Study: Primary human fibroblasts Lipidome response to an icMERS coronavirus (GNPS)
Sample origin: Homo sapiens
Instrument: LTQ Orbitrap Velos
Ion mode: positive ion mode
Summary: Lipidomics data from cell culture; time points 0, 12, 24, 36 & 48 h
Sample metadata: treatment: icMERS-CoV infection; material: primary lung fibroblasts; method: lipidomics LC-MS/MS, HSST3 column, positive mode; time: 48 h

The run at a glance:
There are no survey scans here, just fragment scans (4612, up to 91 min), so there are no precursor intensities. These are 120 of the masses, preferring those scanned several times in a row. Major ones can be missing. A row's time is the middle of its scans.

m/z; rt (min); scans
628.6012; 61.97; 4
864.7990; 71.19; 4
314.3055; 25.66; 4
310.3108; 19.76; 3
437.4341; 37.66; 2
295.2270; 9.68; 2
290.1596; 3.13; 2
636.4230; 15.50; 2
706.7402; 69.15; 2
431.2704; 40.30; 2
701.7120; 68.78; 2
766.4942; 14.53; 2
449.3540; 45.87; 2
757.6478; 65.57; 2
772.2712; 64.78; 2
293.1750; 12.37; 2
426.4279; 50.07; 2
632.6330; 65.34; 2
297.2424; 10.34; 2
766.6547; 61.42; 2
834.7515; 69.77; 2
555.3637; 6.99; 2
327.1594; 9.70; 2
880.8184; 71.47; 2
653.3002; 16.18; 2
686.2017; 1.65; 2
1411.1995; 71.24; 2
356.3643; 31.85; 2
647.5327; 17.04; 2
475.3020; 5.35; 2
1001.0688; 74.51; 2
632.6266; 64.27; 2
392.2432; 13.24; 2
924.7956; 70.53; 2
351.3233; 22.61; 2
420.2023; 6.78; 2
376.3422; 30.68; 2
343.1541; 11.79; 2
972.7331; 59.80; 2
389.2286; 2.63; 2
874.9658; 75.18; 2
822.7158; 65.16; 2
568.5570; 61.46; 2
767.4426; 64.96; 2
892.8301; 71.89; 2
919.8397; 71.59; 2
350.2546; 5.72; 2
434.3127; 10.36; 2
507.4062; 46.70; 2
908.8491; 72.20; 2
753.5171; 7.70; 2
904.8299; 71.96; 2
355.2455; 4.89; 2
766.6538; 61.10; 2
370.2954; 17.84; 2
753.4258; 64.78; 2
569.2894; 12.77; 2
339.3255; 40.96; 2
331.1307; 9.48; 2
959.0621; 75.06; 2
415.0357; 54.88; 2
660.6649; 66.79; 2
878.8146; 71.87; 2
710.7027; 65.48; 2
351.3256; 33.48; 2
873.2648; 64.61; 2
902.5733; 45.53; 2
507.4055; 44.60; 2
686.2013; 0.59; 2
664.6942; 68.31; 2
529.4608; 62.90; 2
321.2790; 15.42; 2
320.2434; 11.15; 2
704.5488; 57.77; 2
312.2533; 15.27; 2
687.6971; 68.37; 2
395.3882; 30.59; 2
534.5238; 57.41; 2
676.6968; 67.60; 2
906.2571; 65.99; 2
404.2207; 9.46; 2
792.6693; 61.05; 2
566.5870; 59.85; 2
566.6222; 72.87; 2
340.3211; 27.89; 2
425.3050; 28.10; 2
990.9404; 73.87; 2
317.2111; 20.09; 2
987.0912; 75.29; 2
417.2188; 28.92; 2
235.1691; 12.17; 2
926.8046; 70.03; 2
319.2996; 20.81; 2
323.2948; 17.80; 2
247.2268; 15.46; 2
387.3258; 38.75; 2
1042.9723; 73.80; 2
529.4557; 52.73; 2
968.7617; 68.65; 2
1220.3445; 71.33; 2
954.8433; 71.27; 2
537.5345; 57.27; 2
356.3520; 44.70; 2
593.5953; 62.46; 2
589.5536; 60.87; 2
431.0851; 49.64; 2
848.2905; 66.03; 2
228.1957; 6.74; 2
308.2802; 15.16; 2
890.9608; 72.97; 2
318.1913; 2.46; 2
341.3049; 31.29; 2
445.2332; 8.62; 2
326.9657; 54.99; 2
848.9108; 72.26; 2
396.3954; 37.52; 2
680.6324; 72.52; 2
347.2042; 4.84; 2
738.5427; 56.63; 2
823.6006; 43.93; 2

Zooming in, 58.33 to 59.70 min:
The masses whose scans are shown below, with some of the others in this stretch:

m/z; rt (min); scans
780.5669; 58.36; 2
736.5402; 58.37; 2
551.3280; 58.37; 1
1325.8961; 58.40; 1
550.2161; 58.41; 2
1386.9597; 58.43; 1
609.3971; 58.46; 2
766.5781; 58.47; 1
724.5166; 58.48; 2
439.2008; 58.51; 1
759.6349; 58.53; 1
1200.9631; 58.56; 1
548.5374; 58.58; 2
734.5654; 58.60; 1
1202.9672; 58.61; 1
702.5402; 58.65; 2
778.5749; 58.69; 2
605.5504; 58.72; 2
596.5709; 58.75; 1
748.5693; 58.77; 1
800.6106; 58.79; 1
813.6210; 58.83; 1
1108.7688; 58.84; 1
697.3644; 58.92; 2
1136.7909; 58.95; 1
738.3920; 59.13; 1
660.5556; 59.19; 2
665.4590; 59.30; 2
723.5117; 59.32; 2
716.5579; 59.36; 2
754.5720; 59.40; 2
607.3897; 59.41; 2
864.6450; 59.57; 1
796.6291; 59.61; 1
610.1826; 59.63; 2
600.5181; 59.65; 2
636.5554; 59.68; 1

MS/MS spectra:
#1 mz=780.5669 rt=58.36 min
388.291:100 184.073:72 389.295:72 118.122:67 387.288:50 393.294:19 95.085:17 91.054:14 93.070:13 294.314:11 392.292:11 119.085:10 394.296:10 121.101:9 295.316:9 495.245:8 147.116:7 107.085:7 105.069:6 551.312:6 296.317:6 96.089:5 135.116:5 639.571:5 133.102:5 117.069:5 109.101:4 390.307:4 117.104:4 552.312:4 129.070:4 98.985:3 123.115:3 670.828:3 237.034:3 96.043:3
Low-mass fragments fit 147.116 C11H15+, 135.116 C10H15+, 121.101 C9H13+, 119.085 C9H11+, 118.122 C6H16NO+, 107.085 C8H11+, 105.069 C8H9+, 95.085 C7H11+, 93.070 C7H9+, 91.054 C7H7+.

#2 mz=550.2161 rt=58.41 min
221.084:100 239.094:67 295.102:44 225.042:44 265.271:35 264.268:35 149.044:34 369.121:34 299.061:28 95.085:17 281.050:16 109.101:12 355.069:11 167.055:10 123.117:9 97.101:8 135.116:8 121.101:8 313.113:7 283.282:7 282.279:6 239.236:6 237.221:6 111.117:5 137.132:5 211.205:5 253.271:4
Low-mass fragments fit 137.132 C10H17+, 135.116 C10H15+, 123.117 C9H15+, 121.101 C9H13+, 111.117 C8H15+, 109.101 C8H13+, 97.101 C7H13+, 95.085 C7H11+.

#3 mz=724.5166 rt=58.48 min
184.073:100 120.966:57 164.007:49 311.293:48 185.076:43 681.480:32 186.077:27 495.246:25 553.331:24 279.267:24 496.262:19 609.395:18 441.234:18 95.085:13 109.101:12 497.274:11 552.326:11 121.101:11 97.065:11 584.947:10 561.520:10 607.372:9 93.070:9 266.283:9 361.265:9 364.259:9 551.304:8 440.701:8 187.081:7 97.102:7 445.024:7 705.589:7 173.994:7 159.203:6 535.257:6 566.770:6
Low-mass fragments fit 121.101 C9H13+, 109.101 C8H13+, 97.102 C7H13+, 95.085 C7H11+, 93.070 C7H9+.

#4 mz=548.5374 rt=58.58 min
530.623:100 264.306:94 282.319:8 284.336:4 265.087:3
Ion formula C36H70NO2+; adduct and structure open. A better scan would help confirm this. Some main peaks are unassigned, so the spectrum may be mixed.

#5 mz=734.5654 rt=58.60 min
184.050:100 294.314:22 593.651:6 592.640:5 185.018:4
Tentative formulas, best first: C40H81NO8P+, score 0.37.

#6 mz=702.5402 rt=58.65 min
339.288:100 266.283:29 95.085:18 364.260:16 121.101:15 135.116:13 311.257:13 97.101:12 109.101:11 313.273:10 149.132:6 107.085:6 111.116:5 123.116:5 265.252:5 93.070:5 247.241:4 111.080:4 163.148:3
C39H77NO7P+; most likely C39H76NO7P as [M+H]+. No structure assigned. Class: Glycerophospholipids.
Peaks:
93.070: C7H9+
95.085: C7H11+
97.101: C7H13+
107.085: C8H11+
109.101: C8H13+
111.116: C8H15+
121.101: C9H13+
123.116: C9H15+
135.116: C10H15+
149.132: C11H17+
265.252: C18H33O+
266.283: C18H36N+
311.257: C19H35O3+
313.273: C19H37O3+
339.288: C21H39O3+
364.260: C18H39NO4P+

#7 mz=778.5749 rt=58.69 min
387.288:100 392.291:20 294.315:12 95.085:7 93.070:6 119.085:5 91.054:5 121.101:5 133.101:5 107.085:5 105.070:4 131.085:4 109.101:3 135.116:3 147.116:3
Ion formula C45H81NO7P+; adduct and structure open. Class: Glycerophospholipids.
Peaks:
91.054: C7H7+
93.070: C7H9+
95.085: C7H11+
105.070: C8H9+
107.085: C8H11+
119.085: C9H11+
121.101: C9H13+
133.101: C10H13+
294.315: C20H40N+
387.288: C25H39O3+

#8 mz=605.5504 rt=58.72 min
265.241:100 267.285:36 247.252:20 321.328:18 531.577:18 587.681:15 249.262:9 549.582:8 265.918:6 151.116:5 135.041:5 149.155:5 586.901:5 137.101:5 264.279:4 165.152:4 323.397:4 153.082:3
Ion formula C39H73O4+; adduct and structure open. A better scan would help confirm this.

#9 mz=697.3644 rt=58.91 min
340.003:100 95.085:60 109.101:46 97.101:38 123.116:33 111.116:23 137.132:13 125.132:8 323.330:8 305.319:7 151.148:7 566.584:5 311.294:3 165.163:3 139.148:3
Low-mass fragments fit 151.148 C11H19+, 137.132 C10H17+, 125.132 C9H17+, 123.116 C9H15+, 111.116 C8H15+, 109.101 C8H13+, 97.101 C7H13+, 95.085 C7H11+.

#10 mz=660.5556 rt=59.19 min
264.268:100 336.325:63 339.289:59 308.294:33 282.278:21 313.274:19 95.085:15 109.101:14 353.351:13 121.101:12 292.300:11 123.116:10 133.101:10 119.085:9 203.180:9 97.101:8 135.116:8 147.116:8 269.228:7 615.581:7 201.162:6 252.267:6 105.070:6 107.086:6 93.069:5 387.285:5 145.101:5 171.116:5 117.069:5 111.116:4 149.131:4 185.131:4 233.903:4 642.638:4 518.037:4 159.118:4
Ion formula C41H74NO5+; adduct and structure open. Class: Glycerolipids.
Peaks:
93.069: C7H9+
95.085: C7H11+
97.101: C7H13+
105.070: C8H9+
107.086: C8H11+
109.101: C8H13+
111.116: C8H15+
117.069: C9H9+
119.085: C9H11+
121.101: C9H13+
123.116: C9H15+
133.101: C10H13+
135.116: C10H15+
145.101: C11H13+
147.116: C11H15+
149.131: C11H17+
171.116: C13H15+
185.131: C14H17+
201.162: C15H21+
203.180: C15H23+
252.267: C17H34N+
264.268: C18H34N+
282.278: C18H36NO+
292.300: C20H38N+
308.294: C20H38NO+
313.274: C19H37O3+
336.325: C22H42NO+
339.289: C21H39O3+

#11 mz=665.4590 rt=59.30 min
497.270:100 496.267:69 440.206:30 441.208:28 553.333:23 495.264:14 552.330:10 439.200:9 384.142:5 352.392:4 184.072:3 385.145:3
Ion formula C42H64O4P+; adduct and structure open. The selected precursor is its M+2 isotope peak.

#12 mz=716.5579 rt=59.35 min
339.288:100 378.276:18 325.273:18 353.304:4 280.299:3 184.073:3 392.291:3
Ion formula C40H79NO7P+; adduct and structure open. Class: Glycerophospholipids.
Peaks:
325.273: C20H37O3+
339.288: C21H39O3+

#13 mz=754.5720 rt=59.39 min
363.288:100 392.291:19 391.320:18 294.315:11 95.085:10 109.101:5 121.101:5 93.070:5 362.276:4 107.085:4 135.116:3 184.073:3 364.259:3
Ion formula C43H81NO7P+; adduct and structure open. Class: Glycerophospholipids.
Peaks:
93.070: C7H9+
95.085: C7H11+
109.101: C8H13+
121.101: C9H13+
294.315: C20H40N+
363.288: C23H39O3+
391.320: C25H43O3+

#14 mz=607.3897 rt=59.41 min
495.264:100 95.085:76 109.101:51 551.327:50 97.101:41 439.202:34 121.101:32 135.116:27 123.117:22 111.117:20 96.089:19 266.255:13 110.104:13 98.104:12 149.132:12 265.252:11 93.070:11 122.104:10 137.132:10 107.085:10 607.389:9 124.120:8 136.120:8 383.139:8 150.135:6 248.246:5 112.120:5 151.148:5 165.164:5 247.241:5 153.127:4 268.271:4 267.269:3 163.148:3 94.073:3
C38H56O4P+; most likely C38H55O4P as [M+H]+. No structure assigned.
Ranked candidates for C38H55O4P [M+H]+:
CC(C)(C)c1ccc(OP(=O)(Oc2ccc(C(C)(C)C)cc2C(C)(C)C)Oc2ccc(C(C)(C)C)cc2C(C)(C)C)cc1 (in silico) 0.15
(2-tert-butylphenyl) bis(2,4-ditert-butylphenyl) phosphate, CC(C)(C)c1ccc(OP(=O)(Oc2ccccc2C(C)(C)C)Oc2ccc(C(C)(C)C)cc2C(C)(C)C)c(C(C)(C)C)c1 0.06
not listed 0.79
Peaks:
93.070: C7H9+
95.085: C7H11+
97.101: C7H13+
107.085: C8H11+
109.101: C8H13+
111.117: C8H15+
121.101: C9H13+
123.117: C9H15+
135.116: C10H15+
137.132: C10H17+
149.132: C11H17+
151.148: C11H19+
165.164: C12H21+
247.241: C18H31+
265.252: C18H33O+
383.139: C22H24O4P+
439.202: C26H32O4P+
495.264: C30H40O4P+
551.327: C34H48O4P+
607.389: precursor

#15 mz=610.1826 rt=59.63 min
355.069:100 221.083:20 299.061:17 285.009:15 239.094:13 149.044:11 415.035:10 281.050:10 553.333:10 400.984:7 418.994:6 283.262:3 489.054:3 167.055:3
Reads as siloxane background ion.

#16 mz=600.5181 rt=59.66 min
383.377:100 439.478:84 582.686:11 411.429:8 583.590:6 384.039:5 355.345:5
Ion formula C35H70NO6+; adduct and structure open. Class: Glycerolipids. A better scan would help confirm this.

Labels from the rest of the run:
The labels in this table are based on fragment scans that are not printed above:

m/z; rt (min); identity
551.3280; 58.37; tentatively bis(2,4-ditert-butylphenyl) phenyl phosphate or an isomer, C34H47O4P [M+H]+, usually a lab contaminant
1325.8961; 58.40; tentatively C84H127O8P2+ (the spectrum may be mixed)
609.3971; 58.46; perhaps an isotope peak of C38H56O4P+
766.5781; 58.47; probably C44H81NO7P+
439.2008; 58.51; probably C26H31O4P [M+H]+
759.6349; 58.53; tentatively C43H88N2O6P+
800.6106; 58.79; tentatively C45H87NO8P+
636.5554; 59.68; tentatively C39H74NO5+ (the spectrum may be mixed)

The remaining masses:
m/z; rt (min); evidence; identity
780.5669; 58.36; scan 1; no label
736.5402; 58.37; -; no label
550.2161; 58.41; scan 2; no label
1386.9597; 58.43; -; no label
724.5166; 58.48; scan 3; no label
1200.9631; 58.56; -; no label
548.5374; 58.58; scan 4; probably C36H70NO2+ (the spectrum may be mixed)
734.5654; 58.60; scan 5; no label
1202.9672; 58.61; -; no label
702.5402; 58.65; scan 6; probably C39H76NO7P [M+H]+
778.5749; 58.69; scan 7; C45H81NO7P+
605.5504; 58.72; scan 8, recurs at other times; probably C39H73O4+ (perhaps background, or a peak's tail)
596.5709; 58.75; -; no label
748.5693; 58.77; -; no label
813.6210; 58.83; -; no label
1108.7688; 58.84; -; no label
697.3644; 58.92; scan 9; no label
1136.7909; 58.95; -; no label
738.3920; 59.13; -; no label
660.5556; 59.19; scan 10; C41H74NO5+
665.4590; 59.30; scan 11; perhaps an isotope peak of C42H64O4P+
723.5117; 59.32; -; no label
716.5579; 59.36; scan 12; C40H79NO7P+
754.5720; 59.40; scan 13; C43H81NO7P+
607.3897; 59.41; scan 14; probably C38H55O4P [M+H]+
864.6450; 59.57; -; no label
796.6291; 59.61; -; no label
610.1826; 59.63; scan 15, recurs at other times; probably a siloxane background ion (perhaps background, or a peak's tail)
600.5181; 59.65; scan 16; probably C35H70NO6+